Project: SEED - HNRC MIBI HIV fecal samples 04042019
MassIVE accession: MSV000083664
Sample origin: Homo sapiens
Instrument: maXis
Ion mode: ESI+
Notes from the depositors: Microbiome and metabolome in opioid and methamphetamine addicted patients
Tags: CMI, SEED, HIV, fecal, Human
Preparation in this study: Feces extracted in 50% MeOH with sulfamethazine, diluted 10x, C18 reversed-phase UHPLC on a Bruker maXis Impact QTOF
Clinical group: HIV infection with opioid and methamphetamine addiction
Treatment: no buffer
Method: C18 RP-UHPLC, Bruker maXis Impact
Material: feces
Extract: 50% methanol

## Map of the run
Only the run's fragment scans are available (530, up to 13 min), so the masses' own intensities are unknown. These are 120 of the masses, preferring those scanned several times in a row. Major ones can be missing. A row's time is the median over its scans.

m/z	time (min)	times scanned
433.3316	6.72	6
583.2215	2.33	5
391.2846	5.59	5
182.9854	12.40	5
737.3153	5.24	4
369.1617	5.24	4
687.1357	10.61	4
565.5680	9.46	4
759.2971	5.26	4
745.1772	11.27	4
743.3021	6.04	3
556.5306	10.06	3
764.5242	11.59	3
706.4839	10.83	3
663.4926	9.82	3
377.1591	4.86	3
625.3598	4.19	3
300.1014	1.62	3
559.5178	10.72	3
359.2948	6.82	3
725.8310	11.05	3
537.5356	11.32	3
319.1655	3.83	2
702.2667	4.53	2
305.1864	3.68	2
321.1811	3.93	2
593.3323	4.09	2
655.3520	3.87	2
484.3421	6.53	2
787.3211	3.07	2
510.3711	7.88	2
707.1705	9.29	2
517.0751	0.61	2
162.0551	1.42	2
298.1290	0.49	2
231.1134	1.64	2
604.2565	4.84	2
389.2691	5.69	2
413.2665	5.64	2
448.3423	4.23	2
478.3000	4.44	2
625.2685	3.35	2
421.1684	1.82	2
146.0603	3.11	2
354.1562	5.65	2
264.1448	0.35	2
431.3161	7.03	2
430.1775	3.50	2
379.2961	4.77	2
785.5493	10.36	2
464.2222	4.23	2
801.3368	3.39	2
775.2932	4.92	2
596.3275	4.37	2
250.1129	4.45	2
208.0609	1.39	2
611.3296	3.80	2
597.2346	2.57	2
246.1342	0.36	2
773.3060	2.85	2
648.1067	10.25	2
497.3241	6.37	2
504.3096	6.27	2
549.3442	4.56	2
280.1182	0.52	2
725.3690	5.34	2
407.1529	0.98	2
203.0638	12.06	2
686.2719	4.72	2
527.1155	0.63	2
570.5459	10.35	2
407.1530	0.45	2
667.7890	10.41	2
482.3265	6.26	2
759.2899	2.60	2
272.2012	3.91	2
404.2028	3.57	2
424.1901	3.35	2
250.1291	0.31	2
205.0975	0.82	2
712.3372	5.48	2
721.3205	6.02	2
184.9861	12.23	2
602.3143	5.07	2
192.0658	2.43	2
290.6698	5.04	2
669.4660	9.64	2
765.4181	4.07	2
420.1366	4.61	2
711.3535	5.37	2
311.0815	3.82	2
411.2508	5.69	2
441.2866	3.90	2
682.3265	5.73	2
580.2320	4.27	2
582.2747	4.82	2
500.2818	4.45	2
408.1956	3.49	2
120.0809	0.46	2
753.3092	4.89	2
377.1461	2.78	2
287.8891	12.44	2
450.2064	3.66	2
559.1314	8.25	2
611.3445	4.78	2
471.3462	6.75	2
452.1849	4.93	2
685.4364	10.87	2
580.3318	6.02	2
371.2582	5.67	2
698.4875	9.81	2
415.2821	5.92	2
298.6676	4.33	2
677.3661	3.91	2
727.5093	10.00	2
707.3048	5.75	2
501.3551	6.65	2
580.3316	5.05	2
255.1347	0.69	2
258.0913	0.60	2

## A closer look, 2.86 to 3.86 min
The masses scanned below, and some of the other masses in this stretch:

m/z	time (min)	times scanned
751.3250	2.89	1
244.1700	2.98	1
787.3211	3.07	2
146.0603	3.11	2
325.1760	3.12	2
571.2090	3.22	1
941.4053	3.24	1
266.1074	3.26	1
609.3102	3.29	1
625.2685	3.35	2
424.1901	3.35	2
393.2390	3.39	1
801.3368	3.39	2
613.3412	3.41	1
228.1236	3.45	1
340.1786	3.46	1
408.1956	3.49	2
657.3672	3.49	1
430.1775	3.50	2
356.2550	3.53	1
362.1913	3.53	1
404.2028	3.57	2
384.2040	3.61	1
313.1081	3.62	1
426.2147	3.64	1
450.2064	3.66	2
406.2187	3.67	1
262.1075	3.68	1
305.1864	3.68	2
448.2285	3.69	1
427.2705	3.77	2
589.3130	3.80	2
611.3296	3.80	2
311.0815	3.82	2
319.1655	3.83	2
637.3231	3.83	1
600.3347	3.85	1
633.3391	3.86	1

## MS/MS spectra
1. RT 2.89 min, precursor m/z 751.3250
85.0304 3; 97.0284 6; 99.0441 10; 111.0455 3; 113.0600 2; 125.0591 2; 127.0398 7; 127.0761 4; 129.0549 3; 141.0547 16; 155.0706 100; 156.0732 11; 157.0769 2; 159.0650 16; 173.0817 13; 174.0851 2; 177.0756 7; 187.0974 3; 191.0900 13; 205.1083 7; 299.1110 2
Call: By mass alone: 155.0706 C8H11O3+, 141.0547 C7H9O3+, 127.0398 C6H7O3+, 99.0441 C5H7O2+, 97.0284 C5H5O2+.

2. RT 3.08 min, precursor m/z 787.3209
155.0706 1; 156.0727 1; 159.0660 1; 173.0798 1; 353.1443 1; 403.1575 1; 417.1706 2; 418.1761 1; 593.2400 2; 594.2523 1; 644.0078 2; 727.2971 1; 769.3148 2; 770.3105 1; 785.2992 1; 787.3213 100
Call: Mass differences fit C2H4O2 to 727.2971. By mass alone: 155.0706 C8H11O3+.

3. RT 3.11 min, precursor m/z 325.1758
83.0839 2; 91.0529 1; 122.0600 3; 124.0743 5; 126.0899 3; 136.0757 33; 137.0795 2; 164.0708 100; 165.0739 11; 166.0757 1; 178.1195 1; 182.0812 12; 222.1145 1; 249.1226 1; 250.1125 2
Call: Ion formula probably C16H25N2O5+. This spectrum alone may not be enough to confirm it.

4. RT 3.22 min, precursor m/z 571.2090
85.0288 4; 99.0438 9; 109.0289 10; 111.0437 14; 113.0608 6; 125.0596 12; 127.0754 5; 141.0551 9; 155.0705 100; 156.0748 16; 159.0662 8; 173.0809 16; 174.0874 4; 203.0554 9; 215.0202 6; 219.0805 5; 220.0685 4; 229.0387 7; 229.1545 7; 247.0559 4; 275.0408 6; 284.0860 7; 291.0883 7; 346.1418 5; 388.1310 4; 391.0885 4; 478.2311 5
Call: By mass alone: 155.0705 C8H11O3+, 141.0551 C7H9O3+, 127.0754 C7H11O2+, 109.0289 C6H5O2+.

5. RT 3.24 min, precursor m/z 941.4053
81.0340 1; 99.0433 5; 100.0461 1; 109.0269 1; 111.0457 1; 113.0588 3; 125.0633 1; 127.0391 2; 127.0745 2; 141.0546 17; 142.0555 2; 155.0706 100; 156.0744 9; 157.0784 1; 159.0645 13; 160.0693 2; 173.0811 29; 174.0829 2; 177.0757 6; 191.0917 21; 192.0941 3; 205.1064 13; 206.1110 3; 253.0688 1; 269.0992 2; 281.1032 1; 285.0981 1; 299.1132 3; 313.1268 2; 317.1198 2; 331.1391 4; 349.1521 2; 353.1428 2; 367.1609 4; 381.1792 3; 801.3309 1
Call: By mass alone: 155.0706 C8H11O3+, 141.0546 C7H9O3+.

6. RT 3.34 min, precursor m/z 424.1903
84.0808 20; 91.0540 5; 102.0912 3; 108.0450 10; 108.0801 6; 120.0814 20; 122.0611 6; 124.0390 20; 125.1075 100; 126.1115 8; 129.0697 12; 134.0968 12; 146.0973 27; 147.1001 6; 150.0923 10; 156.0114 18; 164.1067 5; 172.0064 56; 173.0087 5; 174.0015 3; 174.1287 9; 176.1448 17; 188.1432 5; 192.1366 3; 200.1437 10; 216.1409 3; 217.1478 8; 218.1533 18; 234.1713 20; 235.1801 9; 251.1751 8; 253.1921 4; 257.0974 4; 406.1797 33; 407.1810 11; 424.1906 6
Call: C20H30N3O5S+; most likely C20H29N3O5S as [M+H]+. No structure assigned. Class: Benzene and substituted derivatives.

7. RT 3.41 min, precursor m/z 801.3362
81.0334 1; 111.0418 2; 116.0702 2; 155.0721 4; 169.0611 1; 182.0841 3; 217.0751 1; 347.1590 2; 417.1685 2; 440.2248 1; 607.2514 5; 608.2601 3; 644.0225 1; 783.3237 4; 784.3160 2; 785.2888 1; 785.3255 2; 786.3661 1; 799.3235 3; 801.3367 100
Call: Mass differences fit H2O to 783.3237. By mass alone: 169.0611 C7H9N2O3+, 116.0702 C5H10NO2+, 81.0334 C5H5O+.

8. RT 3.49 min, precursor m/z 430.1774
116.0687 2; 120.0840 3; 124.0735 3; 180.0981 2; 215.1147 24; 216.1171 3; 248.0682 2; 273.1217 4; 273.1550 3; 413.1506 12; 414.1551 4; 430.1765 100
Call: [M+Na]+ of C20H29N3O4S; best candidate, uncertain: CC(C)(O)CN(CC(O)C(N)Cc1ccccc1)S(=O)(=O)c1ccc(N)cc1. Class: Benzene and substituted derivatives. This ion alone may not settle the call.

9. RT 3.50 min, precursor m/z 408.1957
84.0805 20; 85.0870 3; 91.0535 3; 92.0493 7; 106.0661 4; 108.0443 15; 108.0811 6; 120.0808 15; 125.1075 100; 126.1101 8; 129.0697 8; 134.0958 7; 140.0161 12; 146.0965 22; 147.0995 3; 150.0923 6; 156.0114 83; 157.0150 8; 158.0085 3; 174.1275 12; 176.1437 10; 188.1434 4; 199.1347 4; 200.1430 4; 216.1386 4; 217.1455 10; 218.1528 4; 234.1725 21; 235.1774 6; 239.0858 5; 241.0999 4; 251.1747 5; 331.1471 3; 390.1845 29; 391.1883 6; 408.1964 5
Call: Appears at about the same time as scan 8, and together they fit one molecule, C20H29N3O4S, as [M+Na]+ there and [M+H]+ here. [M+H]+ of C20H29N3O4S; best candidate, uncertain: CC(C)(O)CN(CC(O)C(N)Cc1ccccc1)S(=O)(=O)c1ccc(N)cc1. Class: Benzene and substituted derivatives.
Chance of each structure for C20H29N3O4S [M+H]+:
  0.54 CC(C)(O)CN(CC(O)C(N)Cc1ccccc1)S(=O)(=O)c1ccc(N)cc1
  0.46 not listed

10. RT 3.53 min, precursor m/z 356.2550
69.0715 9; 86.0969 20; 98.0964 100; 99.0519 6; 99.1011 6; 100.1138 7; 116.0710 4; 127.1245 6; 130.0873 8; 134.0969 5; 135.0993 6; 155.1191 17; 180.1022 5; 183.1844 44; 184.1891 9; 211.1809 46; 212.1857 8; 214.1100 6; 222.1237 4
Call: By mass alone: 134.0969 C9H12N+, 98.0964 C6H12N+, 86.0969 C5H12N+. Possible markers: 86.0969 (leucine or isoleucine immonium).

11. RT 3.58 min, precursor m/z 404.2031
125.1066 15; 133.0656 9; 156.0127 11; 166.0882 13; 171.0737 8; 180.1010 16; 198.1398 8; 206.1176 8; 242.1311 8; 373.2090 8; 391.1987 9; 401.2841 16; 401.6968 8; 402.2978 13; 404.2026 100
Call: Ion formula probably C20H31NNaO6+. This ion alone may not settle the call.

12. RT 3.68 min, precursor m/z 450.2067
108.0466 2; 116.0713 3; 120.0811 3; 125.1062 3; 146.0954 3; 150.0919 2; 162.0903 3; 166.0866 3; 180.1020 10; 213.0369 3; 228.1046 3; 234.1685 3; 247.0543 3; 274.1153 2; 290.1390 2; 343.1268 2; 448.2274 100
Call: Ion formula probably C22H32N3O5S+. A better scan would help confirm this. Some main peaks are unassigned, so the spectrum may be mixed.

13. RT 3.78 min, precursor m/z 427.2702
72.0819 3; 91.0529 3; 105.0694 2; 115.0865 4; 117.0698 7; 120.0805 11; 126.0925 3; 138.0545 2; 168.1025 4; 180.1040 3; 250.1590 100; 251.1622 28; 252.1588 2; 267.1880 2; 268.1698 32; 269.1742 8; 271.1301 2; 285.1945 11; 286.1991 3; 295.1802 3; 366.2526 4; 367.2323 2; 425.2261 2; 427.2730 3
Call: [M+H]+ of C24H34N4O3, probably CC(C)C(NC(N)=O)C(=O)NC(Cc1ccccc1)CC(O)C(N)Cc1ccccc1. Class: Carboxylic acids and derivatives.
Chance of each structure for C24H34N4O3 [M+H]+:
  0.72 CC(C)C(NC(N)=O)C(=O)NC(Cc1ccccc1)CC(O)C(N)Cc1ccccc1
  0.28 not listed

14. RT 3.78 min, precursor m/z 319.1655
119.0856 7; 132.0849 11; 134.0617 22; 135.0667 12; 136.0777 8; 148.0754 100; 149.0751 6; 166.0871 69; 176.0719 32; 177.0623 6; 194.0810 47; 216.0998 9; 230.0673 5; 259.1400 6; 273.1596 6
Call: C17H23N2O4+; most likely C17H22N2O4 as [M+H]+. No structure assigned. A better scan would help confirm this.

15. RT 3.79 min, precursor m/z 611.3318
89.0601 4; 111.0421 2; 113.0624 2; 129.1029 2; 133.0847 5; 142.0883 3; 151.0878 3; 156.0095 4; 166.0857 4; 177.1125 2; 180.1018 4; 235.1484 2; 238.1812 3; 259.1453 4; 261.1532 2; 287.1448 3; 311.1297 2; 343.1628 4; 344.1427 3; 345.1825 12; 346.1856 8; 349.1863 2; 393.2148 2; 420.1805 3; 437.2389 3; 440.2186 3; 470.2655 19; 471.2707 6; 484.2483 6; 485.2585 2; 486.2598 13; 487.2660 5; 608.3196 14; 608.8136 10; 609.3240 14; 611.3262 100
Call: By mass alone: 129.1029 C6H13N2O+, 89.0601 C4H9O2+. Possible markers: 89.0601 (polyethylene glycol unit).

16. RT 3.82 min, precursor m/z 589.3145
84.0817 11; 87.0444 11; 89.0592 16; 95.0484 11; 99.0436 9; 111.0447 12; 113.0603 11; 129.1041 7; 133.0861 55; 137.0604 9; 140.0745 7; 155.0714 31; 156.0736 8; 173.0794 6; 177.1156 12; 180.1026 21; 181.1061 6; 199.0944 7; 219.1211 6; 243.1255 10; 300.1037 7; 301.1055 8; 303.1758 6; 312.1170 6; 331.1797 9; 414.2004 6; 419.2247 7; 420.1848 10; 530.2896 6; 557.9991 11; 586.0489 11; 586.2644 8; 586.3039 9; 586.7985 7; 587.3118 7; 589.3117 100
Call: By mass alone: 133.0861 C6H13O3+, 113.0603 C6H9O2+, 111.0447 C6H7O2+, 89.0592 C4H9O2+, 87.0444 C4H7O2+. Possible markers: 133.0861 (polyethylene glycol unit), 89.0592 (polyethylene glycol unit).

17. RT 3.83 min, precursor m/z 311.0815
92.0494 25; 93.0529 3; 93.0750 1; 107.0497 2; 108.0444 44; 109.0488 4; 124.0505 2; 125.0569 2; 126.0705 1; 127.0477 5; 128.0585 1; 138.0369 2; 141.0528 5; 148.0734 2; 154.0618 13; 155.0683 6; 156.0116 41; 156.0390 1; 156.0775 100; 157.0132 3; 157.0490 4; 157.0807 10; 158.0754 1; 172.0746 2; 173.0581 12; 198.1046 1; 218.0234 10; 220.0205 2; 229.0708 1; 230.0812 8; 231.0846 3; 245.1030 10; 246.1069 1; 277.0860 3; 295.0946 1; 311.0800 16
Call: [M+H]+ of C12H14N4O4S, probably Sulfadimethoxine, COc1cc(NS(=O)(=O)c2ccc(N)cc2)nc(OC)n1. Class: Benzene and substituted derivatives.
Chance of each structure for C12H14N4O4S [M+H]+:
  0.78 Sulfadimethoxine, COc1cc(NS(=O)(=O)c2ccc(N)cc2)nc(OC)n1
  0.09 sulphamoprine, COc1cc(OC)nc(NS(=O)(=O)c2ccc(N)cc2)n1
  0.05 Sulfadoxine, COc1ncnc(NS(=O)(=O)c2ccc(N)cc2)c1OC
  0.08 not listed

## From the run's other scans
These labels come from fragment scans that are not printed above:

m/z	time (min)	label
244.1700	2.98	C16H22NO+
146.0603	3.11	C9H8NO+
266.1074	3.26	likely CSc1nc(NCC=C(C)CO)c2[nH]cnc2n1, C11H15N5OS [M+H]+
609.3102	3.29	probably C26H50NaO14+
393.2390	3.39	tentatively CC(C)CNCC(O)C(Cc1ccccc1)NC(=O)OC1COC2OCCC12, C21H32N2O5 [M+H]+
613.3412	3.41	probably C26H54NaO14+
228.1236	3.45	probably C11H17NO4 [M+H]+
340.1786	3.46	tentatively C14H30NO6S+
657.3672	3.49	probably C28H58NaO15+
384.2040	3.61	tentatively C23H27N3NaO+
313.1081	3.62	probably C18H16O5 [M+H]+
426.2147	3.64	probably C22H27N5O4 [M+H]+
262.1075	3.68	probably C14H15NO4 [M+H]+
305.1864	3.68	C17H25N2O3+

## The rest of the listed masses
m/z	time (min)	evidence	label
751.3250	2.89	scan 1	unlabelled
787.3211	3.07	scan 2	unlabelled
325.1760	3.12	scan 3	tentatively C16H25N2O5+
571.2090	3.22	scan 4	unlabelled
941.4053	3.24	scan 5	unlabelled
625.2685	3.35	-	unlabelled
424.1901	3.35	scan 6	probably C20H29N3O5S [M+H]+
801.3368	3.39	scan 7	unlabelled
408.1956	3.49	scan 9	tentatively CC(C)(O)CN(CC(O)C(N)Cc1ccccc1)S(=O)(=O)c1ccc(N)cc1, C20H29N3O4S [M+H]+
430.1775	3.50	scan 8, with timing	probably [M+Na]+ of the molecule that gives 408.1956 (C20H29N3O4S)
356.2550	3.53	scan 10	unlabelled
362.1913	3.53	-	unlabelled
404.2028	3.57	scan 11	tentatively C20H31NNaO6+, in a PEG-type series, so probably a contaminant
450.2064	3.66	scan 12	tentatively C22H32N3O5S+ (the spectrum may be mixed)
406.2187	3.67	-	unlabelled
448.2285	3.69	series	probably an ethoxylated polymer, one of a series with steps of C2H4O
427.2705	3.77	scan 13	likely CC(C)C(NC(N)=O)C(=O)NC(Cc1ccccc1)CC(O)C(N)Cc1ccccc1, C24H34N4O3 [M+H]+
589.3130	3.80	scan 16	unlabelled
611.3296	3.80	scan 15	unlabelled
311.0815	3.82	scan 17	likely Sulfadimethoxine, C12H14N4O4S [M+H]+, often an added standard
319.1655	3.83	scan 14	probably C17H22N2O4 [M+H]+
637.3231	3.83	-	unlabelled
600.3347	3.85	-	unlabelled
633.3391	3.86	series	probably an ethoxylated polymer, one of a series with steps of C2H4O

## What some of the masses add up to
- At 3.49 min, 2 masses probably come from one molecule, tentatively CC(C)(O)CN(CC(O)C(N)Cc1ccccc1)S(=O)(=O)c1ccc(N)cc1 (C20H29N3O4S): 408.1956 [M+H]+ and 430.1775 [M+Na]+.